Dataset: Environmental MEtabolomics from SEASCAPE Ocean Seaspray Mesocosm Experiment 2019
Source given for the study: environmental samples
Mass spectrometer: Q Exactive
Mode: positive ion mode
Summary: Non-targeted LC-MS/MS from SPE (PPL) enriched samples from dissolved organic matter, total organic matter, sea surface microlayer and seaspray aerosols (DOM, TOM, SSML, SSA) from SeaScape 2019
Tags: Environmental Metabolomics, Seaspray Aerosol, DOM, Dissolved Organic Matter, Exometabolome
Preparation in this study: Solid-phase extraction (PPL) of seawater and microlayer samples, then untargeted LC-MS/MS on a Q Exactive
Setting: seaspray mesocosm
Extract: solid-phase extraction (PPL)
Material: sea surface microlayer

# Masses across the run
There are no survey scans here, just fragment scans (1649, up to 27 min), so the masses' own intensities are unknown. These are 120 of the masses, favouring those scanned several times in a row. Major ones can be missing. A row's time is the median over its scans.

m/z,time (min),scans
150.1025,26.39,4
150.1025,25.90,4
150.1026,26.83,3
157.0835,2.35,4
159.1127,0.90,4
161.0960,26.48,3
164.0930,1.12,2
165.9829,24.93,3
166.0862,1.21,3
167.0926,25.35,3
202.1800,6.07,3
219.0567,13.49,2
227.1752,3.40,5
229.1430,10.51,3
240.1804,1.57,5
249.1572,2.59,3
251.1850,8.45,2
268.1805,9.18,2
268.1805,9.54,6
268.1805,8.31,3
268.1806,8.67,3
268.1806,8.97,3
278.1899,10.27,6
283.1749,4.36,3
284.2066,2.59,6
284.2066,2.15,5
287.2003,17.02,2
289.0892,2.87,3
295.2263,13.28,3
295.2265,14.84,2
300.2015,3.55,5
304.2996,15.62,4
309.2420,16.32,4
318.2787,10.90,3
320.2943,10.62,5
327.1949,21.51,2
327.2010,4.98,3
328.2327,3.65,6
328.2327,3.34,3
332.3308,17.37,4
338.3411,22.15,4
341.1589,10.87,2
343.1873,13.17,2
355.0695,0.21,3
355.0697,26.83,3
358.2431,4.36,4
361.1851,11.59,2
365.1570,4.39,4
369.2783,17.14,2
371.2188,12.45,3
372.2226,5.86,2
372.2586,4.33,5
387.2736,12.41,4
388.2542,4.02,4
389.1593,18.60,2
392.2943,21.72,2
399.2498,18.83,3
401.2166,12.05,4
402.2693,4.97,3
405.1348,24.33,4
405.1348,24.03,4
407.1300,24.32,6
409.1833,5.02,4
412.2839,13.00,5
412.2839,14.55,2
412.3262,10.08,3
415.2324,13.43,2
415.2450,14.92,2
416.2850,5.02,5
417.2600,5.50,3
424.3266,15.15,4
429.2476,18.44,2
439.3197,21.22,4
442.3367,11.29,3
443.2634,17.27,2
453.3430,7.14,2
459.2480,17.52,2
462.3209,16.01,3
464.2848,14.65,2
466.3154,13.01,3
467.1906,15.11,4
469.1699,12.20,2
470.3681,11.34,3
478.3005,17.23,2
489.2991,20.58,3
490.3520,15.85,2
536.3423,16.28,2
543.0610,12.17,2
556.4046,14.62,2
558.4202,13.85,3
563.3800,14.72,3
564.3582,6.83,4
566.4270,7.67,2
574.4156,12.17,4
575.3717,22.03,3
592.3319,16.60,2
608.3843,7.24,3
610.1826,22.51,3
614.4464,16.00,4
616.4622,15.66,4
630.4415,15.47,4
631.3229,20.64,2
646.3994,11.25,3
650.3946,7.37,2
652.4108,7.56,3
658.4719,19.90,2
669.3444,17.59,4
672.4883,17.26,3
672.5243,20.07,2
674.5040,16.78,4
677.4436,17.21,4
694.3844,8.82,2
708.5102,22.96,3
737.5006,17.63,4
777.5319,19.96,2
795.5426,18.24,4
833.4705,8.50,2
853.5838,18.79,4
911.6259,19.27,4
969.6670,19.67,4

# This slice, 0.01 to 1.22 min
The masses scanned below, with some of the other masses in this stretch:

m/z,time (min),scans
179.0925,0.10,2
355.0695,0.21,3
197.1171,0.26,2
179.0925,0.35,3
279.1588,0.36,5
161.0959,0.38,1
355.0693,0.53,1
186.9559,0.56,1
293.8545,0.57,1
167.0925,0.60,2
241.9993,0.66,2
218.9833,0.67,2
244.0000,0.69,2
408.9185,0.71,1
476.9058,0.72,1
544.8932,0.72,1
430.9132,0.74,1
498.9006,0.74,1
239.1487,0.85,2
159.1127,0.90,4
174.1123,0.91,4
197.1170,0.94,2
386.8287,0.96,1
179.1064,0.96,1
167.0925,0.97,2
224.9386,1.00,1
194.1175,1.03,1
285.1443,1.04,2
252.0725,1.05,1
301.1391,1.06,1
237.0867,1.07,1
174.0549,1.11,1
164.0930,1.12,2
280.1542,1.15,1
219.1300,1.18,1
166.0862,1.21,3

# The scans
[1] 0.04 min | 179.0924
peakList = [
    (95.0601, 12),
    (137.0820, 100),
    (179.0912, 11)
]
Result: The ion is C8H11N4O+.
Peak formulas, by exact mass:
  95.0601: C5H7N2+ (loss of C3H4N2O)
  137.0820: C6H9N4+ (loss of C2H2O)
  179.0912: precursor

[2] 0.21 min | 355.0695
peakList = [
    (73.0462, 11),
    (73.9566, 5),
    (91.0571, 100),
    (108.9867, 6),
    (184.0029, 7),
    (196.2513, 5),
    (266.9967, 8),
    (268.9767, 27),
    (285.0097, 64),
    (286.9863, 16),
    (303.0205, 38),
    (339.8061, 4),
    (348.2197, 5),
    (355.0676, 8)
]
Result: Likely siloxane background ion.

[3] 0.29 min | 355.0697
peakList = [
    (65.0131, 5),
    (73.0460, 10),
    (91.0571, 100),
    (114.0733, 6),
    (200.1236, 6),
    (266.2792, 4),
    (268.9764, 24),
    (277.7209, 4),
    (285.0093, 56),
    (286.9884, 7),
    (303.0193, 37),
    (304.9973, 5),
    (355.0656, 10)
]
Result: Likely siloxane background ion.

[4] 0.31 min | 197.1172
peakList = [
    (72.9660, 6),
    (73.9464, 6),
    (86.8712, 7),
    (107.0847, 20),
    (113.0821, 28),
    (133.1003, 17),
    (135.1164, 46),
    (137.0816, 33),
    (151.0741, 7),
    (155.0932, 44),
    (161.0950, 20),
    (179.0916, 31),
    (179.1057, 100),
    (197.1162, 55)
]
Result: [M+H]+ of C11H16O3; probably Loliolide, CC1(C)CC(O)CC2(C)OC(=O)C=C12 or a near isomer.
Ranked candidates for C11H16O3 [M+H]+:
  Loliolide, CC1(C)CC(O)CC2(C)OC(=O)C=C12, p=44%
  none of these, p=56%
Peak formulas, by exact mass:
  107.0847: C8H11+ (loss of C3H6O3)
  133.1003: C10H13+ (loss of CH2O2 + H2O)
  135.1164: C10H15+ (loss of CH2O3)
  161.0950: C11H13O+ (loss of 2 H2O)
  179.1057: C11H15O2+ (loss of H2O)
  197.1162: precursor

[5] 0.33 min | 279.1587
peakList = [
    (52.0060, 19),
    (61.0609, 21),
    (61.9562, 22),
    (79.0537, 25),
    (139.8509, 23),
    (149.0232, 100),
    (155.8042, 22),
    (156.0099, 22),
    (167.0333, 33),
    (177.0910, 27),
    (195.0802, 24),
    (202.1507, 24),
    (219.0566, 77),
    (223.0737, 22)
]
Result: The ion is C16H23O4+.

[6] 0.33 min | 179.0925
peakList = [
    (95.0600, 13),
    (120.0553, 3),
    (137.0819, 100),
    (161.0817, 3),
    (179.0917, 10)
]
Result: The ion is C8H11N4O+.
Peak formulas, by exact mass:
  95.0600: C5H7N2+ (loss of C3H4N2O)
  137.0819: C6H9N4+ (loss of C2H2O)
  179.0917: precursor

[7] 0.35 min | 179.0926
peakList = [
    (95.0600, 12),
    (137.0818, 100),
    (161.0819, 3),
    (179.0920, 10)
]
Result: The ion is C8H11N4O+.
Peak formulas, by exact mass:
  95.0600: C5H7N2+ (loss of C3H4N2O)
  137.0818: C6H9N4+ (loss of C2H2O)
  179.0920: precursor

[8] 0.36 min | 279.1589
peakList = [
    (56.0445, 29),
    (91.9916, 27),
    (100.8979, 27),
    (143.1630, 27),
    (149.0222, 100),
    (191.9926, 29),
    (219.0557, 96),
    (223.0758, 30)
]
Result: Ion C16H23O4+, likely [M+H]+ of C16H22O4; structure open.

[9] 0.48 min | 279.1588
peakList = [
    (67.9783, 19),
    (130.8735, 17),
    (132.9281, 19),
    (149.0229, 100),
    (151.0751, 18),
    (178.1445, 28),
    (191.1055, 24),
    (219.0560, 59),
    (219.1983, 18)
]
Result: Ion C16H23O4+, likely [M+H]+ of C16H22O4; structure open.

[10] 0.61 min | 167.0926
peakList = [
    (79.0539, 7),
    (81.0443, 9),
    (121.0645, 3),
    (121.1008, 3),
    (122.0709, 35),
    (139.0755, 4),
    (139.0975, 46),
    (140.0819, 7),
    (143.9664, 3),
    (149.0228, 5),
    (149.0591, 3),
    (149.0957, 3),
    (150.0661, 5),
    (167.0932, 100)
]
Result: Ion C7H11N4O+, likely [M+H]+ of C7H10N4O; structure open. Likely class: Diazines.
Ranked candidates for C7H10N4O [M+H]+:
  4-amino-5-formamidomethyl-2-methylpyrimidine, Cc1ncc(CNC=O)c(N)n1, p=49%
  none of these, p=51%
Peak formulas, by exact mass:
  81.0443: C4H5N2+ (loss of C3H6N2O)
  122.0709: C6H8N3+ (loss of CH3NO)
  139.0975: C6H11N4+ (loss of CO)
  140.0819: C6H10N3O+ (loss of HCN)
  150.0661: C7H8N3O+ (loss of NH3)
  167.0932: precursor

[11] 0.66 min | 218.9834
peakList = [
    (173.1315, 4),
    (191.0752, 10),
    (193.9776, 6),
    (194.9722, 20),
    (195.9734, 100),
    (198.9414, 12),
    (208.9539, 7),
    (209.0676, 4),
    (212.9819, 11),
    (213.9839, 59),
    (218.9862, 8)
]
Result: Likely inorganic or metal-containing ion.

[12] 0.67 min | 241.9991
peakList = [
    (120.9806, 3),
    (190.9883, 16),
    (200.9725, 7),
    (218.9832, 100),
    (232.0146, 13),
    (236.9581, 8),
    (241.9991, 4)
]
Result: Likely inorganic or metal-containing ion.

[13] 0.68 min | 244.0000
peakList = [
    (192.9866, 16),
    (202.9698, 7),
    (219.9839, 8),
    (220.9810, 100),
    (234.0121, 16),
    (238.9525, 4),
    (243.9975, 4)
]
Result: Likely inorganic or metal-containing ion.

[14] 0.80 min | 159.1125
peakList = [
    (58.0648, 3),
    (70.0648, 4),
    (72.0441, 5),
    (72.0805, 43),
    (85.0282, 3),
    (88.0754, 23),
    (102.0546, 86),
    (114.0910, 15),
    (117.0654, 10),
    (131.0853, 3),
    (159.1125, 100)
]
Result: Best ion formula, uncertain: C7H15N2O2+.
Peak formulas, by exact mass:
  70.0648: C4H8N+ (loss of C3H7NO2)
  72.0441: C3H6NO+ (loss of C4H9NO)
  72.0805: C4H10N+ (loss of C3H5NO2)
  88.0754: C4H10NO+ (loss of C3H5NO)
  102.0546: C4H8NO2+ (loss of C3H7N)
  114.0910: C6H12NO+ (loss of CH3NO)
  117.0654: C4H9N2O2+ (loss of C3H6)
  159.1125: precursor

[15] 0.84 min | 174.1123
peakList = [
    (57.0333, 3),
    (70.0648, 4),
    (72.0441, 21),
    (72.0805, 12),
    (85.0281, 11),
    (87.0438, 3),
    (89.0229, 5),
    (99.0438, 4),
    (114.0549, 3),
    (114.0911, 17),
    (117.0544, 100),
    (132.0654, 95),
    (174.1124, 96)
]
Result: Ion C8H16NO3+, likely [M+H]+ of C8H15NO3; structure open.
Ranked candidates for C8H15NO3 [M+H]+:
  methyl 2-propan-2-yl-1,2-oxazolidine-5-carboxylate, COC(=O)C1CCN(C(C)C)O1, p=17%
  none of these, p=83%
Peak formulas, by exact mass:
  72.0441: C3H6NO+ (loss of C5H10O2)
  72.0805: C4H10N+ (loss of C4H6O3)
  85.0281: C4H5O2+ (loss of C4H11NO)
  89.0229: C3H5O3+ (loss of C5H11N)
  99.0438: C5H7O2+ (loss of C3H9NO)
  114.0911: C6H12NO+ (loss of C2H4O2)
  117.0544: C5H9O3+ (loss of C3H7N)
  132.0654: C5H10NO3+ (loss of C3H6)
  174.1124: precursor

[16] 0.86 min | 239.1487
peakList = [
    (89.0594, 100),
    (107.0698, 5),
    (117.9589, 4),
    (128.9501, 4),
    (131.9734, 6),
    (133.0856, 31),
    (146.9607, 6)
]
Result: [M+H]+ of C10H22O6; best candidate, uncertain: pentaethylene glycol, OCCOCCOCCOCCOCCO. A better scan would help confirm this.
Ranked candidates for C10H22O6 [M+H]+:
  pentaethylene glycol, OCCOCCOCCOCCOCCO, p=53%
  2-[2-[1-[2-(2-hydroxyethoxy)ethoxy]ethoxy]ethoxy]ethanol, CC(OCCOCCO)OCCOCCO, p=3%
  none of these, p=44%
Peak formulas, by exact mass:
  89.0594: C4H9O2+ (loss of C6H14O4)
  107.0698: C4H11O3+ (loss of C6H12O3)
  133.0856: C6H13O3+ (loss of C4H10O3)

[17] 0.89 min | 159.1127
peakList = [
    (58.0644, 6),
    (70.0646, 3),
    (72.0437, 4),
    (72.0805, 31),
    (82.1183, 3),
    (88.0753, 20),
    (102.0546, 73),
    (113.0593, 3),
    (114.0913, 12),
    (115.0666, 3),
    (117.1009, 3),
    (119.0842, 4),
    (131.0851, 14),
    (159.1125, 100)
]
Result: Best ion formula, uncertain: C7H15N2O2+.
Peak formulas, by exact mass:
  58.0644: C3H8N+ (loss of C4H7NO2)
  72.0437: C3H6NO+ (loss of C4H9NO)
  72.0805: C4H10N+ (loss of C3H5NO2)
  88.0753: C4H10NO+ (loss of C3H5NO)
  102.0546: C4H8NO2+ (loss of C3H7N)
  114.0913: C6H12NO+ (loss of CH3NO)
  159.1125: precursor

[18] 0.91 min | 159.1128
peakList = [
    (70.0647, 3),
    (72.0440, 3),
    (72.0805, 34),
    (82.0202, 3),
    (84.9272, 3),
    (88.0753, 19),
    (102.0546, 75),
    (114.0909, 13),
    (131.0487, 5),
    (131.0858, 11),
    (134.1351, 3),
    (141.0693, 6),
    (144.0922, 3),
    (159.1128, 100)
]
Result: Best ion formula, uncertain: C7H15N2O2+.
Peak formulas, by exact mass:
  72.0440: C3H6NO+ (loss of C4H9NO)
  72.0805: C4H10N+ (loss of C3H5NO2)
  88.0753: C4H10NO+ (loss of C3H5NO)
  102.0546: C4H8NO2+ (loss of C3H7N)
  114.0909: C6H12NO+ (loss of CH3NO)
  159.1128: precursor

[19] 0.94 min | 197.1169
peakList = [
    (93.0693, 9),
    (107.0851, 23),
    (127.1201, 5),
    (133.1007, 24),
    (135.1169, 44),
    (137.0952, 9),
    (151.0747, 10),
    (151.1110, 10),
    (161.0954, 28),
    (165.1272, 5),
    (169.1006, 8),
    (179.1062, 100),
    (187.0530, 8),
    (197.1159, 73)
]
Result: Level 2: Loliolide | C11H16O3 | [M+H]+ | CC1(C)CC(O)CC2(C)OC(=O)C=C12. Compound class: Benzofurans.
Peak formulas, by exact mass:
  93.0693: C7H9+ (loss of C4H8O3)
  107.0851: C8H11+ (loss of C3H6O3)
  133.1007: C10H13+ (loss of CH2O2 + H2O)
  135.1169: C10H15+ (loss of CH2O3)
  137.0952: C9H13O+ (loss of C2H4O2)
  151.0747: C9H11O2+ (loss of C2H6O)
  151.1110: C10H15O+ (loss of CH2O2)
  161.0954: C11H13O+ (loss of 2 H2O)
  179.1062: C11H15O2+ (loss of H2O)
  197.1159: precursor

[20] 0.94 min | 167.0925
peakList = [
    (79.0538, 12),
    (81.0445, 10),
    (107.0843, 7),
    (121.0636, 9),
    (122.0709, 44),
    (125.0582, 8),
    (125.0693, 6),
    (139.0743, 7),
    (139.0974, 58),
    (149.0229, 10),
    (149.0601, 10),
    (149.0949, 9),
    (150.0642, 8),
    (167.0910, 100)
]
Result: Ion C7H11N4O+, likely [M+H]+ of C7H10N4O; structure open. Likely class: Diazines.
Ranked candidates for C7H10N4O [M+H]+:
  4-amino-5-formamidomethyl-2-methylpyrimidine, Cc1ncc(CNC=O)c(N)n1, p=48%
  none of these, p=52%
Peak formulas, by exact mass:
  81.0445: C4H5N2+ (loss of C3H6N2O)
  121.0636: C6H7N3+•
  122.0709: C6H8N3+ (loss of CH3NO)
  125.0582: C5H7N3O+•
  139.0743: C6H9N3O+•
  139.0974: C6H11N4+ (loss of CO)
  167.0910: precursor

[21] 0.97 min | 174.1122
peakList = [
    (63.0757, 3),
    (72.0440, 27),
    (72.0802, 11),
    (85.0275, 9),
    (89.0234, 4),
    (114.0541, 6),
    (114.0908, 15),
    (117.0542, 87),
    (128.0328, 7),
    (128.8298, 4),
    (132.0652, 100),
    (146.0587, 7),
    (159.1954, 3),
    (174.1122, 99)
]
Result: Ion C8H16NO3+, likely [M+H]+ of C8H15NO3; structure open.
Ranked candidates for C8H15NO3 [M+H]+:
  methyl 2-propan-2-yl-1,2-oxazolidine-5-carboxylate, COC(=O)C1CCN(C(C)C)O1, p=17%
  none of these, p=83%
Peak formulas, by exact mass:
  72.0440: C3H6NO+ (loss of C5H10O2)
  72.0802: C4H10N+ (loss of C4H6O3)
  85.0275: C4H5O2+ (loss of C4H11NO)
  114.0541: C5H8NO2+ (loss of C3H8O)
  114.0908: C6H12NO+ (loss of C2H4O2)
  117.0542: C5H9O3+ (loss of C3H7N)
  132.0652: C5H10NO3+ (loss of C3H6)
  174.1122: precursor

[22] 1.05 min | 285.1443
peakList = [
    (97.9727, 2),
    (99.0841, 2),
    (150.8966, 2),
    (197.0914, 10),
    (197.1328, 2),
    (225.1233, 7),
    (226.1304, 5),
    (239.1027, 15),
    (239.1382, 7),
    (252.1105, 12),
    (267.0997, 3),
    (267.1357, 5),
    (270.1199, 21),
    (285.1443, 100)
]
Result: [M+H]+ of C13H20N2O5, probably Palythene, CC=CNC1=C(OC)C(=NCC(=O)O)CC(O)(CO)C1.
Ranked candidates for C13H20N2O5 [M+H]+:
  Palythene, CC=CNC1=C(OC)C(=NCC(=O)O)CC(O)(CO)C1, p=73%
  none of these, p=27%
Peak formulas, by exact mass:
  197.0914: C9H13N2O3+ (loss of C4H8O2)
  225.1233: C11H17N2O3+ from *N=C1CC(O)(CO)CC(NC=CC)=C1OC
  226.1304: C11H18N2O3+•
  239.1027: C11H15N2O4+ (loss of C2H6O)
  239.1382: C12H19N2O3+ (loss of CH2O2)
  252.1105: C12H16N2O4+•
  270.1199: C12H18N2O5+•
  285.1443: precursor

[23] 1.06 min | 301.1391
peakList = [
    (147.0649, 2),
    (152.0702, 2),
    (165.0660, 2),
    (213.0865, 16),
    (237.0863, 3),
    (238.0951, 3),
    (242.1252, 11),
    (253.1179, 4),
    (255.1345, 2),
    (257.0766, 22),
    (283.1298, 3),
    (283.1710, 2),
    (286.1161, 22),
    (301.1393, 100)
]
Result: Ion C13H21N2O6+, likely [M+H]+ of C13H20N2O6; structure open. Likely class: Carboxylic acids and derivatives.
Peak formulas, by exact mass:
  147.0649: C6H11O4+ (loss of C7H10N2O2)
  152.0702: C8H10NO2+ (loss of C5H11NO4)
  165.0660: C8H9N2O2+ (loss of C5H12O4)
  213.0865: C9H13N2O4+ (loss of C4H8O2)
  237.0863: C11H13N2O4+
  238.0951: C11H14N2O4+•
  242.1252: C11H18N2O4+•
  253.1179: C12H17N2O4+ (loss of CH4O2)
  257.0766: C10H13N2O6+ (loss of C3H8)
  286.1161: C12H18N2O6+•
  301.1393: precursor

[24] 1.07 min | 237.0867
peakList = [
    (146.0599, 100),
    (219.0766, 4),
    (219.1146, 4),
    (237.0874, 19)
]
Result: The ion is C11H13N2O4+.
Ranked candidates for C11H12N2O4 [M+H]+:
  3-(3-hydroxy-2-oxo-2,3-dihydro-1H-indol-3-yl)-alanine, NC(CC1(O)C(=O)Nc2ccccc21)C(=O)O, p=34%
  O=C(O)C(Cc1c[nH]c2ccc(O)cc12)NO, p=6%
  Formylkynurenine, NC(CC(=O)c1ccccc1NC=O)C(=O)O, p=4%
  none of these, p=56%
Peak formulas, by exact mass:
  146.0599: C9H8NO+ (loss of C2H5NO3)
  219.0766: C11H11N2O3+ (loss of H2O)
  237.0874: precursor

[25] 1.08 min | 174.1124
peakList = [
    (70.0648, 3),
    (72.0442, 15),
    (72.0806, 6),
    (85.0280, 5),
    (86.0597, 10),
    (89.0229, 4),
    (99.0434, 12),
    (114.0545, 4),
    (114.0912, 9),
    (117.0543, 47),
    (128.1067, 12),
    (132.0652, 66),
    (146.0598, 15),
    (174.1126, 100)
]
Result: Ion C8H16NO3+, likely [M+H]+ of C8H15NO3; structure open.
Ranked candidates for C8H15NO3 [M+H]+:
  methyl 2-propan-2-yl-1,2-oxazolidine-5-carboxylate, COC(=O)C1CCN(C(C)C)O1, p=16%
  none of these, p=84%
Peak formulas, by exact mass:
  70.0648: C4H8N+ (loss of C4H8O3)
  72.0442: C3H6NO+ (loss of C5H10O2)
  72.0806: C4H10N+ (loss of C4H6O3)
  85.0280: C4H5O2+ (loss of C4H11NO)
  86.0597: C4H8NO+ (loss of C4H8O2)
  89.0229: C3H5O3+ (loss of C5H11N)
  99.0434: C5H7O2+ (loss of C3H9NO)
  114.0545: C5H8NO2+ (loss of C3H8O)
  114.0912: C6H12NO+ (loss of C2H4O2)
  117.0543: C5H9O3+ (loss of C3H7N)
  128.1067: C7H14NO+ (loss of CH2O2)
  132.0652: C5H10NO3+ (loss of C3H6)
  174.1126: precursor

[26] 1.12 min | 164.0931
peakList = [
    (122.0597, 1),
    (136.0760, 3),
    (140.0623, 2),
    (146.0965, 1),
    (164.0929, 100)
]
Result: Best ion formula, uncertain: C7H10N5+.

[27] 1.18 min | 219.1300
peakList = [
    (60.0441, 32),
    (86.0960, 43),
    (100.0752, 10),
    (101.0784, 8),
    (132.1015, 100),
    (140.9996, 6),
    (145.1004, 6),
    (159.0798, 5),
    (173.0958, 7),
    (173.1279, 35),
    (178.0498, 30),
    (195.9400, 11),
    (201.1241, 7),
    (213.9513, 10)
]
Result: No confident formula. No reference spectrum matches.

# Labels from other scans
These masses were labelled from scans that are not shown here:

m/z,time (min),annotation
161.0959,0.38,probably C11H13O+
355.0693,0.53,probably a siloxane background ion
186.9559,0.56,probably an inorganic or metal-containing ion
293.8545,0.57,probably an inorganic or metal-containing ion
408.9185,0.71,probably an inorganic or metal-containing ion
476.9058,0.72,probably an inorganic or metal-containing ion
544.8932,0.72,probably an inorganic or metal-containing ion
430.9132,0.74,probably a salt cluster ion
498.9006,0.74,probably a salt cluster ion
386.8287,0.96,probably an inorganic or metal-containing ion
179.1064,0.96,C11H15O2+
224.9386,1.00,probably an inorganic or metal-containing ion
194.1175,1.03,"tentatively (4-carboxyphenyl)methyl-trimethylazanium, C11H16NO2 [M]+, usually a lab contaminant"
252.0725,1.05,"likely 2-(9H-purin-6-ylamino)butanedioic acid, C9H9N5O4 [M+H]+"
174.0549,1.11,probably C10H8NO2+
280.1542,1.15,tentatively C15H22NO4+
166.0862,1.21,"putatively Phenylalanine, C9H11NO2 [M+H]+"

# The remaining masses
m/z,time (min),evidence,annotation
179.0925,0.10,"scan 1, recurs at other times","C8H11N4O+ (perhaps background, or a peak's tail)"
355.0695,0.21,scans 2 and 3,probably a siloxane background ion
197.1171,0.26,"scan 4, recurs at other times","likely Loliolide or an isomer, C11H16O3 [M+H]+ (perhaps background, or a peak's tail)"
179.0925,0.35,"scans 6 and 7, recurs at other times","C8H11N4O+ (perhaps background, or a peak's tail)"
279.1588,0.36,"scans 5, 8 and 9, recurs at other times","probably C16H22O4 [M+H]+ (perhaps background, or a peak's tail)"
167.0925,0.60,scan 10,probably C7H10N4O [M+H]+
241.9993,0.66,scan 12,probably an inorganic or metal-containing ion
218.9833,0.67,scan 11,probably an inorganic or metal-containing ion
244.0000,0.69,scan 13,probably an inorganic or metal-containing ion
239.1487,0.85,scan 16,"tentatively pentaethylene glycol, C10H22O6 [M+H]+, usually a lab contaminant"
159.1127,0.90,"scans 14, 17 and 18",tentatively C7H15N2O2+
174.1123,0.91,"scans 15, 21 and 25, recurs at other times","probably C8H15NO3 [M+H]+ (perhaps background, or a peak's tail)"
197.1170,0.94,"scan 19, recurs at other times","putatively Loliolide, C11H16O3 [M+H]+ (perhaps background, or a peak's tail)"
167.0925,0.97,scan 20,probably C7H10N4O [M+H]+
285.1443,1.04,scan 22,"likely Palythene, C13H20N2O5 [M+H]+"
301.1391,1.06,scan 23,probably C13H20N2O6 [M+H]+
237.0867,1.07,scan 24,C11H13N2O4+
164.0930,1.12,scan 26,tentatively C7H10N5+
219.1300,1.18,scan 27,unlabelled